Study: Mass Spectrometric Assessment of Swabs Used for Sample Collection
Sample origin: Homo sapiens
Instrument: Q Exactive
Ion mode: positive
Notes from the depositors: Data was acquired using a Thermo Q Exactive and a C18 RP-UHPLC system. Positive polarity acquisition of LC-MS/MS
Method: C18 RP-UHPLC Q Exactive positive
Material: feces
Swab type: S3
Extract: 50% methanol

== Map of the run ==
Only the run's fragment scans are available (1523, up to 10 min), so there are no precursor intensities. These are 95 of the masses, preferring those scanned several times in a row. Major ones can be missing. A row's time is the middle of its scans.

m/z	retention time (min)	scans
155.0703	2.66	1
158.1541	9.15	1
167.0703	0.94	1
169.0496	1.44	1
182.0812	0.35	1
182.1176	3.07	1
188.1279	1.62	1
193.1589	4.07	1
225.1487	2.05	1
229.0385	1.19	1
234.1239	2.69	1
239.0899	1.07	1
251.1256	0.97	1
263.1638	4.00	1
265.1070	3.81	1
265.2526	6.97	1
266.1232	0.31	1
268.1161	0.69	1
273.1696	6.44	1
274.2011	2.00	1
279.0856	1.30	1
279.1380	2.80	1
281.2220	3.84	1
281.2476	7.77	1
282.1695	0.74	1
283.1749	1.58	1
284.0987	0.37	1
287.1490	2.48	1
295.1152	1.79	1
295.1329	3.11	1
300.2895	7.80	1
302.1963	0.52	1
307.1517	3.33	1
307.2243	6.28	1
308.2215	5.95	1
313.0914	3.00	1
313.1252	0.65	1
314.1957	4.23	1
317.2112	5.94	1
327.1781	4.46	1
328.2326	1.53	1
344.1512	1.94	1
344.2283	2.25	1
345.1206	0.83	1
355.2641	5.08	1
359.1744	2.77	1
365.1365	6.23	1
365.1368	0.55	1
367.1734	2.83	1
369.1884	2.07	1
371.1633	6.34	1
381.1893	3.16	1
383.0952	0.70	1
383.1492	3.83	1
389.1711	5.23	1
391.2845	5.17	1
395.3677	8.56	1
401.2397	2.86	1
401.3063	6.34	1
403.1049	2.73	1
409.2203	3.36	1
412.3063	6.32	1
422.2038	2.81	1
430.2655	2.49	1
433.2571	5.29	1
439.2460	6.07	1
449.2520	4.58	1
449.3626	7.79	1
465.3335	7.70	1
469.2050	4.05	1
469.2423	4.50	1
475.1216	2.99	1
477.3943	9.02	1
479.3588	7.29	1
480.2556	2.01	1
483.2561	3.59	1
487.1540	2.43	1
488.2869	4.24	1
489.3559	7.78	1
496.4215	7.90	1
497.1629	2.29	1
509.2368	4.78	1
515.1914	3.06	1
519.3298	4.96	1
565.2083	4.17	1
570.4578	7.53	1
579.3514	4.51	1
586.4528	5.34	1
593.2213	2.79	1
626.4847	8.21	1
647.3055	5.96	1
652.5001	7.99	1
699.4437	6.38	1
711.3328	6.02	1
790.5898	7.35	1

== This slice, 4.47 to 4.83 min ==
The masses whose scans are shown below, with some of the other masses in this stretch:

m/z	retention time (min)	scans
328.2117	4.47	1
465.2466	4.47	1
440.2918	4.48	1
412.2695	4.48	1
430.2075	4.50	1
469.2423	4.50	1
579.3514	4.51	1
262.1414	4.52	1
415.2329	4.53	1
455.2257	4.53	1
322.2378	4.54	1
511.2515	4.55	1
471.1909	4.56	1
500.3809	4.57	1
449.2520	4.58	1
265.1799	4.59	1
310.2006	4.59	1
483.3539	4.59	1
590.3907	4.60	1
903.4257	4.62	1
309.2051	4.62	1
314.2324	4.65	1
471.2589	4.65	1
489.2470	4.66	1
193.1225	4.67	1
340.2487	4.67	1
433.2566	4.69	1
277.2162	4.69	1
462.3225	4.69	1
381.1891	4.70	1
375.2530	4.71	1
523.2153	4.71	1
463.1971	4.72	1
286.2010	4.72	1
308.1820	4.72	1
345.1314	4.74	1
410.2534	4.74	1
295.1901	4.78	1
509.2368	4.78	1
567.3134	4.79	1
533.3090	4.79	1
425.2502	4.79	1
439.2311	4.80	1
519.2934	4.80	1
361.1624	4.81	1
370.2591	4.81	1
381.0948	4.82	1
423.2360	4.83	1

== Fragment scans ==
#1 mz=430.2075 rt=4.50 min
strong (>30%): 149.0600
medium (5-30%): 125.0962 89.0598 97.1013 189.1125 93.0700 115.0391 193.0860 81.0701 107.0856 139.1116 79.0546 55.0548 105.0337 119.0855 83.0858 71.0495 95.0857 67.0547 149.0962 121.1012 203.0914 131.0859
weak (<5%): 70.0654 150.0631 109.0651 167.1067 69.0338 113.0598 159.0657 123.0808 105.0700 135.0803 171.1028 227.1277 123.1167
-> Likely formula C20H28O9 ([M+NH4]+, ion C20H32NO9+). A better scan would help confirm this. Estimated probability 0.89.
Annotated peaks:
55.0548 = C4H7+
67.0547 = C5H7+
71.0495 = C4H7O+
79.0546 = C6H7+
81.0701 = C6H9+
83.0858 = C6H11+
89.0598 = C4H9O2+
93.0700 = C7H9+
95.0857 = C7H11+
97.1013 = C7H13+
105.0337 = C7H5O+
107.0856 = C8H11+
115.0391 = C5H7O3+
119.0855 = C9H11+
121.1012 = C9H13+
125.0962 = C8H13O+
131.0859 = C10H11+
139.1116 = C9H15O+
149.0600 = C9H9O2+
149.0962 = C10H13O+
189.1125 = C9H17O4+
193.0860 = C11H13O3+
203.0914 = C9H15O5+

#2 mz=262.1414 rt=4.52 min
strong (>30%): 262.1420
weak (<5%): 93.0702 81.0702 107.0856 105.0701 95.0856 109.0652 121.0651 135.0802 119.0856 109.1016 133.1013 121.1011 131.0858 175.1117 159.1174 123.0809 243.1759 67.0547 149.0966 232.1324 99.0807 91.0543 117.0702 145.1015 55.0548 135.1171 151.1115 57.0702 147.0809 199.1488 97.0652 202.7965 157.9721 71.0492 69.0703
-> Composition C13H21NNaO3+; not identified further. Another ion of the same compound would help confirm this. Estimated probability 0.95.
Annotated peaks:
55.0548 = C4H7+
57.0702 = C4H9+
67.0547 = C5H7+
69.0703 = C5H9+
71.0492 = C4H7O+
81.0702 = C6H9+
91.0543 = C7H7+
93.0702 = C7H9+
95.0856 = C7H11+
97.0652 = C6H9O+
99.0807 = C6H11O+
105.0701 = C8H9+
107.0856 = C8H11+
109.0652 = C7H9O+
109.1016 = C8H13+
117.0702 = C9H9+
119.0856 = C9H11+
121.0651 = C8H9O+
121.1011 = C9H13+
123.0809 = C8H11O+
131.0858 = C10H11+
133.1013 = C10H13+
135.0802 = C9H11O+
135.1171 = C10H15+
145.1015 = C11H13+
147.0809 = C10H11O+
149.0966 = C10H13O+
151.1115 = C10H15O+
159.1174 = C12H15+
175.1117 = C12H15O+
262.1420 = C13H21NNaO3+ (precursor)

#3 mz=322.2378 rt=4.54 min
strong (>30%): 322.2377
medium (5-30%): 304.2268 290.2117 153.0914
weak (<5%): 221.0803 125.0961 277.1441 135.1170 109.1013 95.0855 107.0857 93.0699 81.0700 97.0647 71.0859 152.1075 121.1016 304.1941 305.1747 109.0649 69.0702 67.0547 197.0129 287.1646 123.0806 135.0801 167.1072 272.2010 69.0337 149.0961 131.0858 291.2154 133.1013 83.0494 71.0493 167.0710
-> Composition C19H32NO3+; not identified further. Estimated probability 1.00.
Annotated peaks:
67.0547 = C5H7+
69.0337 = C4H5O+
69.0702 = C5H9+
71.0493 = C4H7O+
71.0859 = C5H11+
81.0700 = C6H9+
83.0494 = C5H7O+
93.0699 = C7H9+
95.0855 = C7H11+
97.0647 = C6H9O+
107.0857 = C8H11+
109.0649 = C7H9O+
109.1013 = C8H13+
121.1016 = C9H13+
123.0806 = C8H11O+
125.0961 = C8H13O+
131.0858 = C10H11+
133.1013 = C10H13+
135.0801 = C9H11O+
135.1170 = C10H15+
149.0961 = C10H13O+
152.1075 = C9H14NO+
153.0914 = C9H13O2+
167.0710 = C9H11O3+
167.1072 = C10H15O2+
272.2010 = C18H26NO+
290.2117 = C18H28NO2+ (loss of CH4O)
304.2268 = C19H30NO2+ (loss of H2O)
322.2377 = C19H32NO3+ (precursor)

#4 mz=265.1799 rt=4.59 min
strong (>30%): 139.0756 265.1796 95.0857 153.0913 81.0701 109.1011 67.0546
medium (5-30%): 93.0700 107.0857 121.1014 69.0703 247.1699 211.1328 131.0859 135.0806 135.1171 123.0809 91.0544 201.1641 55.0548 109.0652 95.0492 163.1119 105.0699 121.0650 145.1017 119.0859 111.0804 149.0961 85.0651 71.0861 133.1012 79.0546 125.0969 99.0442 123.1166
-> Composition C16H25O3+; not identified further. Estimated probability 1.00.
Annotated peaks:
55.0548 = C4H7+
67.0546 = C5H7+
69.0703 = C5H9+
71.0861 = C5H11+
79.0546 = C6H7+
81.0701 = C6H9+
85.0651 = C5H9O+
91.0544 = C7H7+
93.0700 = C7H9+
95.0492 = C6H7O+
95.0857 = C7H11+
99.0442 = C5H7O2+
105.0699 = C8H9+
107.0857 = C8H11+
109.0652 = C7H9O+
109.1011 = C8H13+
111.0804 = C7H11O+
119.0859 = C9H11+
121.0650 = C8H9O+
121.1014 = C9H13+
123.0809 = C8H11O+
123.1166 = C9H15+
125.0969 = C8H13O+
131.0859 = C10H11+
133.1012 = C10H13+
135.0806 = C9H11O+
135.1171 = C10H15+
139.0756 = C8H11O2+
145.1017 = C11H13+
149.0961 = C10H13O+
153.0913 = C9H13O2+
163.1119 = C11H15O+
201.1641 = C15H21+ (loss of CH2O2 + H2O)
211.1328 = C12H19O3+ (loss of C4H6)
247.1699 = C16H23O2+ (loss of H2O)
265.1796 = C16H25O3+ (precursor)

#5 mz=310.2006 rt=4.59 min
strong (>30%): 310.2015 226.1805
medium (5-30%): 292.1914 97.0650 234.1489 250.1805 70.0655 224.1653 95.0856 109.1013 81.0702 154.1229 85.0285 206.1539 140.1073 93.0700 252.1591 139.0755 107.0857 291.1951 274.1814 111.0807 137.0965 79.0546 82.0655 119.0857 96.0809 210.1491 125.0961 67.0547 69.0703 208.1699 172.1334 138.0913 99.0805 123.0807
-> Level 4: C17H28NO4+.
Annotated peaks:
67.0547 = C5H7+
69.0703 = C5H9+
70.0655 = C4H8N+
79.0546 = C6H7+
81.0702 = C6H9+
82.0655 = C5H8N+
85.0285 = C4H5O2+
93.0700 = C7H9+
95.0856 = C7H11+
96.0809 = C6H10N+
97.0650 = C6H9O+
99.0805 = C6H11O+
107.0857 = C8H11+
109.1013 = C8H13+
111.0807 = C7H11O+
119.0857 = C9H11+
123.0807 = C8H11O+
125.0961 = C8H13O+
137.0965 = C9H13O+
138.0913 = C8H12NO+
139.0755 = C8H11O2+
140.1073 = C8H14NO+
154.1229 = C9H16NO+
172.1334 = C9H18NO2+
206.1539 = C13H20NO+
208.1699 = C13H22NO+
210.1491 = C12H20NO2+
224.1653 = C13H22NO2+ (loss of C4H6O2)
226.1805 = C13H24NO2+ (loss of C4H4O2)
234.1489 = C14H20NO2+ (loss of C3H8O2)
250.1805 = C15H24NO2+ (loss of C2H4O2)
252.1591 = C14H22NO3+ (loss of C3H6O)
274.1814 = C17H24NO2+ (loss of 2 H2O)
292.1914 = C17H26NO3+ (loss of H2O)
310.2015 = C17H28NO4+ (precursor)

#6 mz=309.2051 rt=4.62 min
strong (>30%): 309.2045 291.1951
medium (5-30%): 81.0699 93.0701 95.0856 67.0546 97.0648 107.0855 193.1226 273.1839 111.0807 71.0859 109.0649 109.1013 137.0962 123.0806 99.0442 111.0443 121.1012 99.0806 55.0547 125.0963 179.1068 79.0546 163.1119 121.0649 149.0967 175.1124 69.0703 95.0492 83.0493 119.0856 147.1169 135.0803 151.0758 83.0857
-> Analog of FA 18:3;O; mass difference +13.9793, +O -H2. Likely C18H28O4, observed as [M+H]+. The scaffold is a hypothesis.
Annotated peaks:
55.0547 = C4H7+
67.0546 = C5H7+
69.0703 = C5H9+
71.0859 = C5H11+
79.0546 = C6H7+
81.0699 = C6H9+
83.0493 = C5H7O+
83.0857 = C6H11+
93.0701 = C7H9+
95.0492 = C6H7O+
95.0856 = C7H11+
97.0648 = C6H9O+
99.0806 = C6H11O+
107.0855 = C8H11+
109.0649 = C7H9O+
109.1013 = C8H13+
111.0443 = C6H7O2+
111.0807 = C7H11O+
119.0856 = C9H11+
121.0649 = C8H9O+
121.1012 = C9H13+
123.0806 = C8H11O+
125.0963 = C8H13O+
135.0803 = C9H11O+
137.0962 = C9H13O+
147.1169 = C11H15+
149.0967 = C10H13O+
163.1119 = C11H15O+
175.1124 = C12H15O+
179.1068 = C11H15O2+
193.1226 = C12H17O2+
291.1951 = C18H27O3+ (loss of H2O)
309.2045 = C18H29O4+ (precursor)

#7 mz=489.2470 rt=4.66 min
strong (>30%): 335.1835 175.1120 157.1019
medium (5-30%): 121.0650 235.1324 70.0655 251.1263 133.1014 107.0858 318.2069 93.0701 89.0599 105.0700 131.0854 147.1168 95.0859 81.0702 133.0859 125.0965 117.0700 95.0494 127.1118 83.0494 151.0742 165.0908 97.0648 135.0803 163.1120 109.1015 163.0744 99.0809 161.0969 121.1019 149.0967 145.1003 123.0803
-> Low-mass fragments fit 163.1120 C11H15O+, 157.1019 C12H13+, 149.0967 C10H13O+, 147.1168 C11H15+, 135.0803 C9H11O+, 133.1014 C10H13+, 133.0859 C6H13O3+, 131.0854 C10H11+, 127.1118 C8H15O+, 125.0965 C8H13O+, 121.1019 C9H13+, 121.0650 C8H9O+, 117.0700 C9H9+, 109.1015 C8H13+, 107.0858 C8H11+, 105.0700 C8H9+, 99.0809 C6H11O+, 97.0648 C6H9O+, 95.0859 C7H11+, 95.0494 C6H7O+, 93.0701 C7H9+, 89.0599 C4H9O2+, 83.0494 C5H7O+, 81.0702 C6H9+, 70.0655 C4H8N+. Commonly read as 133.0859 (polyethylene glycol unit), 89.0599 (polyethylene glycol unit), 70.0655 (proline immonium), though other structures fit.

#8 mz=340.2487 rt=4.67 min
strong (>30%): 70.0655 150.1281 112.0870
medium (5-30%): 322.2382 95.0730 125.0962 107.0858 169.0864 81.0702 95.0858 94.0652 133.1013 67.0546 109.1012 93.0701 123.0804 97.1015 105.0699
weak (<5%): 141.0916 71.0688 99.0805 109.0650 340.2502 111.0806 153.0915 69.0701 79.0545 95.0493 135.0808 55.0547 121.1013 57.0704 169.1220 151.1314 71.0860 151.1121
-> Ion formula probably C19H34NO4+. Another ion of the same compound would help confirm this. Estimated probability 0.86.
Annotated peaks:
67.0546 = C5H7+
70.0655 = C4H8N+
81.0702 = C6H9+
93.0701 = C7H9+
94.0652 = C6H8N+
95.0858 = C7H11+
97.1015 = C7H13+
99.0805 = C6H11O+
105.0699 = C8H9+
107.0858 = C8H11+
109.0650 = C7H9O+
109.1012 = C8H13+
123.0804 = C8H11O+
125.0962 = C8H13O+
133.1013 = C10H13+
141.0916 = C8H13O2+
150.1281 = C10H16N+
169.0864 = C9H13O3+
322.2382 = C19H32NO3+ (loss of H2O)
340.2502 = C19H34NO4+ (precursor)

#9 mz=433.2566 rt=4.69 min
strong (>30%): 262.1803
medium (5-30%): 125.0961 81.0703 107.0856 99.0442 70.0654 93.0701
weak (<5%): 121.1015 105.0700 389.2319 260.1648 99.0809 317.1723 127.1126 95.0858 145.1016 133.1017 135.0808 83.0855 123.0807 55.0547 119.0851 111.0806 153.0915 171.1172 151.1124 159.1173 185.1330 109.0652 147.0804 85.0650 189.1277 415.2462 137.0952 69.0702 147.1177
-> Low-mass fragments fit 125.0961 C8H13O+, 107.0856 C8H11+, 99.0442 C5H7O2+, 93.0701 C7H9+, 81.0703 C6H9+, 70.0654 C4H8N+.

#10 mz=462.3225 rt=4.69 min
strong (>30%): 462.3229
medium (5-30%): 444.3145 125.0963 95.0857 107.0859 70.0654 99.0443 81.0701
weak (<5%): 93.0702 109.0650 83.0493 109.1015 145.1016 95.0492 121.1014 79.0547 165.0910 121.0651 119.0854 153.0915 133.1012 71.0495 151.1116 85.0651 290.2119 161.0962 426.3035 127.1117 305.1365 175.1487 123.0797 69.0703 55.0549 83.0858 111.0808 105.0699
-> Low-mass fragments fit 153.0915 C9H13O2+, 145.1016 C11H13+, 133.1012 C10H13+, 127.1117 C8H15O+, 125.0963 C8H13O+, 121.1014 C9H13+, 121.0651 C8H9O+, 119.0854 C9H11+, 111.0808 C7H11O+, 109.1015 C8H13+, 109.0650 C7H9O+, 107.0859 C8H11+, 105.0699 C8H9+, 99.0443 C5H7O2+, 95.0857 C7H11+, 95.0492 C6H7O+, 93.0702 C7H9+, 85.0651 C5H9O+, 83.0858 C6H11+, 83.0493 C5H7O+, 81.0701 C6H9+, 79.0547 C6H7+, 71.0495 C4H7O+, 70.0654 C4H8N+, 69.0703 C5H9+, 55.0549 C4H7+. Commonly read as 70.0654 (proline immonium), though other structures fit.

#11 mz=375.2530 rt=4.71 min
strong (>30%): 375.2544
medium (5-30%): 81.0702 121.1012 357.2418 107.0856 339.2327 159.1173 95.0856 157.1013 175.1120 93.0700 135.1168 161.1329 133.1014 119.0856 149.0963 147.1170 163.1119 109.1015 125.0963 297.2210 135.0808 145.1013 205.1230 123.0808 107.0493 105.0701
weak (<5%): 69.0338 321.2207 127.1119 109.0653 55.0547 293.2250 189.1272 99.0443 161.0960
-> Mass differences fit H2O to 357.2418, 2 H2O to 339.2327, 3 H2O to 321.2207. Low-mass fragments fit 163.1119 C11H15O+, 161.1329 C12H17+, 159.1173 C12H15+, 157.1013 C12H13+, 149.0963 C10H13O+, 147.1170 C11H15+, 145.1013 C11H13+, 135.1168 C10H15+, 135.0808 C9H11O+, 133.1014 C10H13+, 127.1119 C8H15O+, 125.0963 C8H13O+, 123.0808 C8H11O+, 121.1012 C9H13+, 119.0856 C9H11+, 109.1015 C8H13+, 109.0653 C7H9O+, 107.0856 C8H11+, 107.0493 C7H7O+, 105.0701 C8H9+, 99.0443 C5H7O2+, 95.0856 C7H11+, 93.0700 C7H9+, 81.0702 C6H9+, 69.0338 C4H5O+, 55.0547 C4H7+.

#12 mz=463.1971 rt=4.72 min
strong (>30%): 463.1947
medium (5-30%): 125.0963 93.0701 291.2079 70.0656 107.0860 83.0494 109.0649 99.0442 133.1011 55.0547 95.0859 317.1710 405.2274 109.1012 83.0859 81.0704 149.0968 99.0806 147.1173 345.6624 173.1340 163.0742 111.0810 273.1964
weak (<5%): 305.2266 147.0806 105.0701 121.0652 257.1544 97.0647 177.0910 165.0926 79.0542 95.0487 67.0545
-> Low-mass fragments fit 149.0968 C10H13O+, 147.1173 C11H15+, 133.1011 C10H13+, 125.0963 C8H13O+, 121.0652 C8H9O+, 111.0810 C7H11O+, 109.1012 C8H13+, 109.0649 C7H9O+, 107.0860 C8H11+, 105.0701 C8H9+, 99.0806 C6H11O+, 99.0442 C5H7O2+, 97.0647 C6H9O+, 95.0859 C7H11+, 93.0701 C7H9+, 83.0859 C6H11+, 83.0494 C5H7O+, 81.0704 C6H9+, 79.0542 C6H7+, 70.0656 C4H8N+, 67.0545 C5H7+, 55.0547 C4H7+. Commonly read as 70.0656 (proline immonium), though other structures fit.

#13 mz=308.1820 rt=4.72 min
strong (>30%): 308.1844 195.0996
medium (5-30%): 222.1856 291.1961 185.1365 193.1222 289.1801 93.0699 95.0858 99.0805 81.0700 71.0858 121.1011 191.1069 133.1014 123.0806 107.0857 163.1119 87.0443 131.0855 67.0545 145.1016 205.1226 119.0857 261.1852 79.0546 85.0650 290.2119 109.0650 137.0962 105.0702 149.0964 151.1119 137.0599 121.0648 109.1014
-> Ion formula probably C15H27NNaO4+. Another ion of the same compound would help confirm this. Estimated probability 0.69.
Annotated peaks:
67.0545 = C5H7+
71.0858 = C5H11+
79.0546 = C6H7+
81.0700 = C6H9+
85.0650 = C5H9O+
87.0443 = C4H7O2+
93.0699 = C7H9+
95.0858 = C7H11+
99.0805 = C6H11O+
105.0702 = C8H9+
107.0857 = C8H11+
109.0650 = C7H9O+
109.1014 = C8H13+
119.0857 = C9H11+
121.0648 = C8H9O+
121.1011 = C9H13+
123.0806 = C8H11O+
131.0855 = C10H11+
133.1014 = C10H13+
137.0599 = C8H9O2+
137.0962 = C9H13O+
145.1016 = C11H13+
149.0964 = C10H13O+
151.1119 = C10H15O+
163.1119 = C11H15O+
191.1069 = C12H15O2+
193.1222 = C12H17O2+
195.0996 = C9H16NaO3+
205.1226 = C13H17O2+
222.1856 = C14H24NO+ (loss of CH3NaO3)
308.1844 = C15H27NNaO4+ (precursor)

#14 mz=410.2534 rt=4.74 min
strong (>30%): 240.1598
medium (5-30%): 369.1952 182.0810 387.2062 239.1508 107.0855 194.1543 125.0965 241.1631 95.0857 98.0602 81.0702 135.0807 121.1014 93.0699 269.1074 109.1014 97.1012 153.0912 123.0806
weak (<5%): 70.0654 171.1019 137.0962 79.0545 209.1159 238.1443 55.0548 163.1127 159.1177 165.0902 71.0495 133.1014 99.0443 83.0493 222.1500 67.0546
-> Ion formula probably C22H36NO6+. Estimated probability 0.58.
Annotated peaks:
70.0654 = C4H8N+
79.0545 = C6H7+
81.0702 = C6H9+
93.0699 = C7H9+
95.0857 = C7H11+
97.1012 = C7H13+
98.0602 = C5H8NO+
107.0855 = C8H11+
109.1014 = C8H13+
121.1014 = C9H13+
123.0806 = C8H11O+
125.0965 = C8H13O+
135.0807 = C9H11O+
137.0962 = C9H13O+
153.0912 = C9H13O2+
171.1019 = C9H15O3+
182.0810 = C9H12NO3+
194.1543 = C12H20NO+
240.1598 = C13H22NO3+

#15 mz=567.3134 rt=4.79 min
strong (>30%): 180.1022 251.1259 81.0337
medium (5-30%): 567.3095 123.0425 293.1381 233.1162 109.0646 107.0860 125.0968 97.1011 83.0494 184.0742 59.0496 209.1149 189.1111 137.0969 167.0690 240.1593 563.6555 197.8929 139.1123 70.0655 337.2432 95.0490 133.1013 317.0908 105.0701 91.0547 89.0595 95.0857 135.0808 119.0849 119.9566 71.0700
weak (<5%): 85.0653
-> Low-mass fragments fit 139.1123 C9H15O+, 137.0969 C9H13O+, 135.0808 C9H11O+, 133.1013 C10H13+, 125.0968 C8H13O+, 107.0860 C8H11+, 105.0701 C8H9+, 97.1011 C7H13+, 95.0857 C7H11+, 95.0490 C6H7O+, 91.0547 C7H7+, 89.0595 C4H9O2+, 83.0494 C5H7O+, 81.0337 C5H5O+, 70.0655 C4H8N+, 59.0496 C3H7O+.

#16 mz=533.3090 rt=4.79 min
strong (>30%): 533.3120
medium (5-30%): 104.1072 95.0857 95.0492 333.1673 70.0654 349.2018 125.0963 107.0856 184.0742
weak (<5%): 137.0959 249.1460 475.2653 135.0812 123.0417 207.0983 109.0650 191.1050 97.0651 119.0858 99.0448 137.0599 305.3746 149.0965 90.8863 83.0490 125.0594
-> Low-mass fragments fit 149.0965 C10H13O+, 135.0812 C9H11O+, 125.0963 C8H13O+, 119.0858 C9H11+, 109.0650 C7H9O+, 107.0856 C8H11+, 104.1072 C5H14NO+, 99.0448 C5H7O2+, 97.0651 C6H9O+, 95.0857 C7H11+, 95.0492 C6H7O+, 83.0490 C5H7O+, 70.0654 C4H8N+. Commonly read as 104.1072 (choline), 70.0654 (proline immonium), though other structures fit.

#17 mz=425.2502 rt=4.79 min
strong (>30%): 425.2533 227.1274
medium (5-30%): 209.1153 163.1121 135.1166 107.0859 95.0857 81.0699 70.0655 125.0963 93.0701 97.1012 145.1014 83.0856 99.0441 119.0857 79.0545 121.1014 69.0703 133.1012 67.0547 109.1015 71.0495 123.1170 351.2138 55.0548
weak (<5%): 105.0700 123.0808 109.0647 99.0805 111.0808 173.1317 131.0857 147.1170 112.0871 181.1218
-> Low-mass fragments fit 163.1121 C11H15O+, 147.1170 C11H15+, 145.1014 C11H13+, 135.1166 C10H15+, 133.1012 C10H13+, 131.0857 C10H11+, 125.0963 C8H13O+, 123.1170 C9H15+, 123.0808 C8H11O+, 121.1014 C9H13+, 119.0857 C9H11+, 112.0871 C5H10N3+, 111.0808 C7H11O+, 109.1015 C8H13+, 109.0647 C7H9O+, 107.0859 C8H11+, 105.0700 C8H9+, 99.0805 C6H11O+, 99.0441 C5H7O2+, 97.1012 C7H13+, 95.0857 C7H11+, 93.0701 C7H9+, 83.0856 C6H11+, 81.0699 C6H9+, 79.0545 C6H7+, 71.0495 C4H7O+, 70.0655 C4H8N+, 69.0703 C5H9+, 67.0547 C5H7+, 55.0548 C4H7+. Commonly read as 70.0655 (proline immonium), though other structures fit.

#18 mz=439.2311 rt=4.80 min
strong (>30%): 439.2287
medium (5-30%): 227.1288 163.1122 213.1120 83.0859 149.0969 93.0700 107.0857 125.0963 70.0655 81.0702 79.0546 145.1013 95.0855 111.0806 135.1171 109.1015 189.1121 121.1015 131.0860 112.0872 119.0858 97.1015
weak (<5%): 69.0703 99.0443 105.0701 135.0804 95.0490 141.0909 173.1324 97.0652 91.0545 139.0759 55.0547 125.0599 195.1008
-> Low-mass fragments fit 173.1324 C13H17+, 163.1122 C11H15O+, 149.0969 C10H13O+, 145.1013 C11H13+, 141.0909 C8H13O2+, 139.0759 C8H11O2+, 135.1171 C10H15+, 135.0804 C9H11O+, 131.0860 C10H11+, 125.0963 C8H13O+, 125.0599 C7H9O2+, 121.1015 C9H13+, 119.0858 C9H11+, 112.0872 C5H10N3+, 111.0806 C7H11O+, 109.1015 C8H13+, 107.0857 C8H11+, 105.0701 C8H9+, 99.0443 C5H7O2+, 97.1015 C7H13+, 97.0652 C6H9O+, 95.0855 C7H11+, 95.0490 C6H7O+, 93.0700 C7H9+, 91.0545 C7H7+, 83.0859 C6H11+, 81.0702 C6H9+, 79.0546 C6H7+, 70.0655 C4H8N+, 69.0703 C5H9+, 55.0547 C4H7+. Commonly read as 70.0655 (proline immonium), though other structures fit.

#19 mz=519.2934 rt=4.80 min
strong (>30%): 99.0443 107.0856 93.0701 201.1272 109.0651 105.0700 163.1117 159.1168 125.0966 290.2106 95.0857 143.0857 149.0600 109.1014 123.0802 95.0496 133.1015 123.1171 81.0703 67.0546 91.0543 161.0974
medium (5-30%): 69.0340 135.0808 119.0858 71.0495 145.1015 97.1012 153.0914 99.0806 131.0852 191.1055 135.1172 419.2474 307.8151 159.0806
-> Likely formula C27H44O8 ([M+Na]+, ion C27H44NaO8+). A better scan would help confirm this. Estimated probability 0.71.
Annotated peaks:
67.0546 = C5H7+
69.0340 = C4H5O+
71.0495 = C4H7O+
81.0703 = C6H9+
91.0543 = C7H7+
93.0701 = C7H9+
95.0496 = C6H7O+
95.0857 = C7H11+
97.1012 = C7H13+
99.0443 = C5H7O2+
99.0806 = C6H11O+
105.0700 = C8H9+
107.0856 = C8H11+
109.0651 = C7H9O+
109.1014 = C8H13+
119.0858 = C9H11+
123.0802 = C8H11O+
123.1171 = C9H15+
125.0966 = C8H13O+
131.0852 = C10H11+
133.1015 = C10H13+
135.0808 = C9H11O+
135.1172 = C10H15+
143.0857 = C11H11+
145.1015 = C11H13+
149.0600 = C9H9O2+
153.0914 = C9H13O2+
159.0806 = C11H11O+
159.1168 = C12H15+
163.1117 = C11H15O+
191.1055 = C10H16NaO2+
201.1272 = C14H17O+
Chance of each structure for C27H44O8 [M+Na]+:
muristerone a, CC(C)CCC(O)C(C)(O)C1CCC2(O)C3=CC(=O)C4(O)CC(O)C(O)CC4(C)C3C(O)CC12C, p=0.05
CC(C)(O)CCC(O)C(C)(O)C1CCC2(O)C3=CC(=O)C4(O)CC(O)C(O)CC4(C)C3CCC12C, p=0.04
Turkesterone, CC(C)(O)CCC(O)C(C)(O)C1CCC2(O)C3=CC(=O)C4CC(O)C(O)CC4(C)C3C(O)CC12C, p=0.04
something else, p=0.87

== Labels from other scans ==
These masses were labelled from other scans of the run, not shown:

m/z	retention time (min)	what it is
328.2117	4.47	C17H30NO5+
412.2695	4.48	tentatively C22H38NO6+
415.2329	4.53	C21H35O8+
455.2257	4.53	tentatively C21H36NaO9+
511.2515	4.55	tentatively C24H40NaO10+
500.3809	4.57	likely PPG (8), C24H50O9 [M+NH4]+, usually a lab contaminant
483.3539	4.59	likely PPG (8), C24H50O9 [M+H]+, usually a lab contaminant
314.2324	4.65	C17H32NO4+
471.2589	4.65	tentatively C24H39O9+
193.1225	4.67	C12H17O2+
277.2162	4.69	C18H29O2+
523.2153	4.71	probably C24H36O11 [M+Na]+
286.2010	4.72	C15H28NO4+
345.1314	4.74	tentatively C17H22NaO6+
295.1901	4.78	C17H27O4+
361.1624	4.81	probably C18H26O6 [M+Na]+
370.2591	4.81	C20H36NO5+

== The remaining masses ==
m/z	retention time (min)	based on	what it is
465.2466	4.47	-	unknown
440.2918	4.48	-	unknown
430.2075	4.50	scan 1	probably C20H28O9 [M+NH4]+
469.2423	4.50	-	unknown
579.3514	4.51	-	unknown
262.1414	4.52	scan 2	probably C13H21NNaO3+
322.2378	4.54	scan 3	C19H32NO3+
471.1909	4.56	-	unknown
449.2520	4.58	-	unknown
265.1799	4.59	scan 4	C16H25O3+
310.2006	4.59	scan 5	C17H28NO4+
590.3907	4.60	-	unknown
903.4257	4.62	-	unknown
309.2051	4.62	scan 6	probably C18H28O4 [M+H]+
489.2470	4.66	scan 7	unknown
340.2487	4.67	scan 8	tentatively C19H34NO4+
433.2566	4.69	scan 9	unknown
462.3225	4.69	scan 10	unknown
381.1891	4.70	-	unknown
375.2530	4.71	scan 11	unknown
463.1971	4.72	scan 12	unknown
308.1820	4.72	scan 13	tentatively C15H27NNaO4+
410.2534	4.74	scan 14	tentatively C22H36NO6+
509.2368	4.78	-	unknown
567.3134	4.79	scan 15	unknown
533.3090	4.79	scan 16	unknown
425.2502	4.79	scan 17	unknown
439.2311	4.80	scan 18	unknown
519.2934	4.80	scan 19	probably C27H44O8 [M+Na]+
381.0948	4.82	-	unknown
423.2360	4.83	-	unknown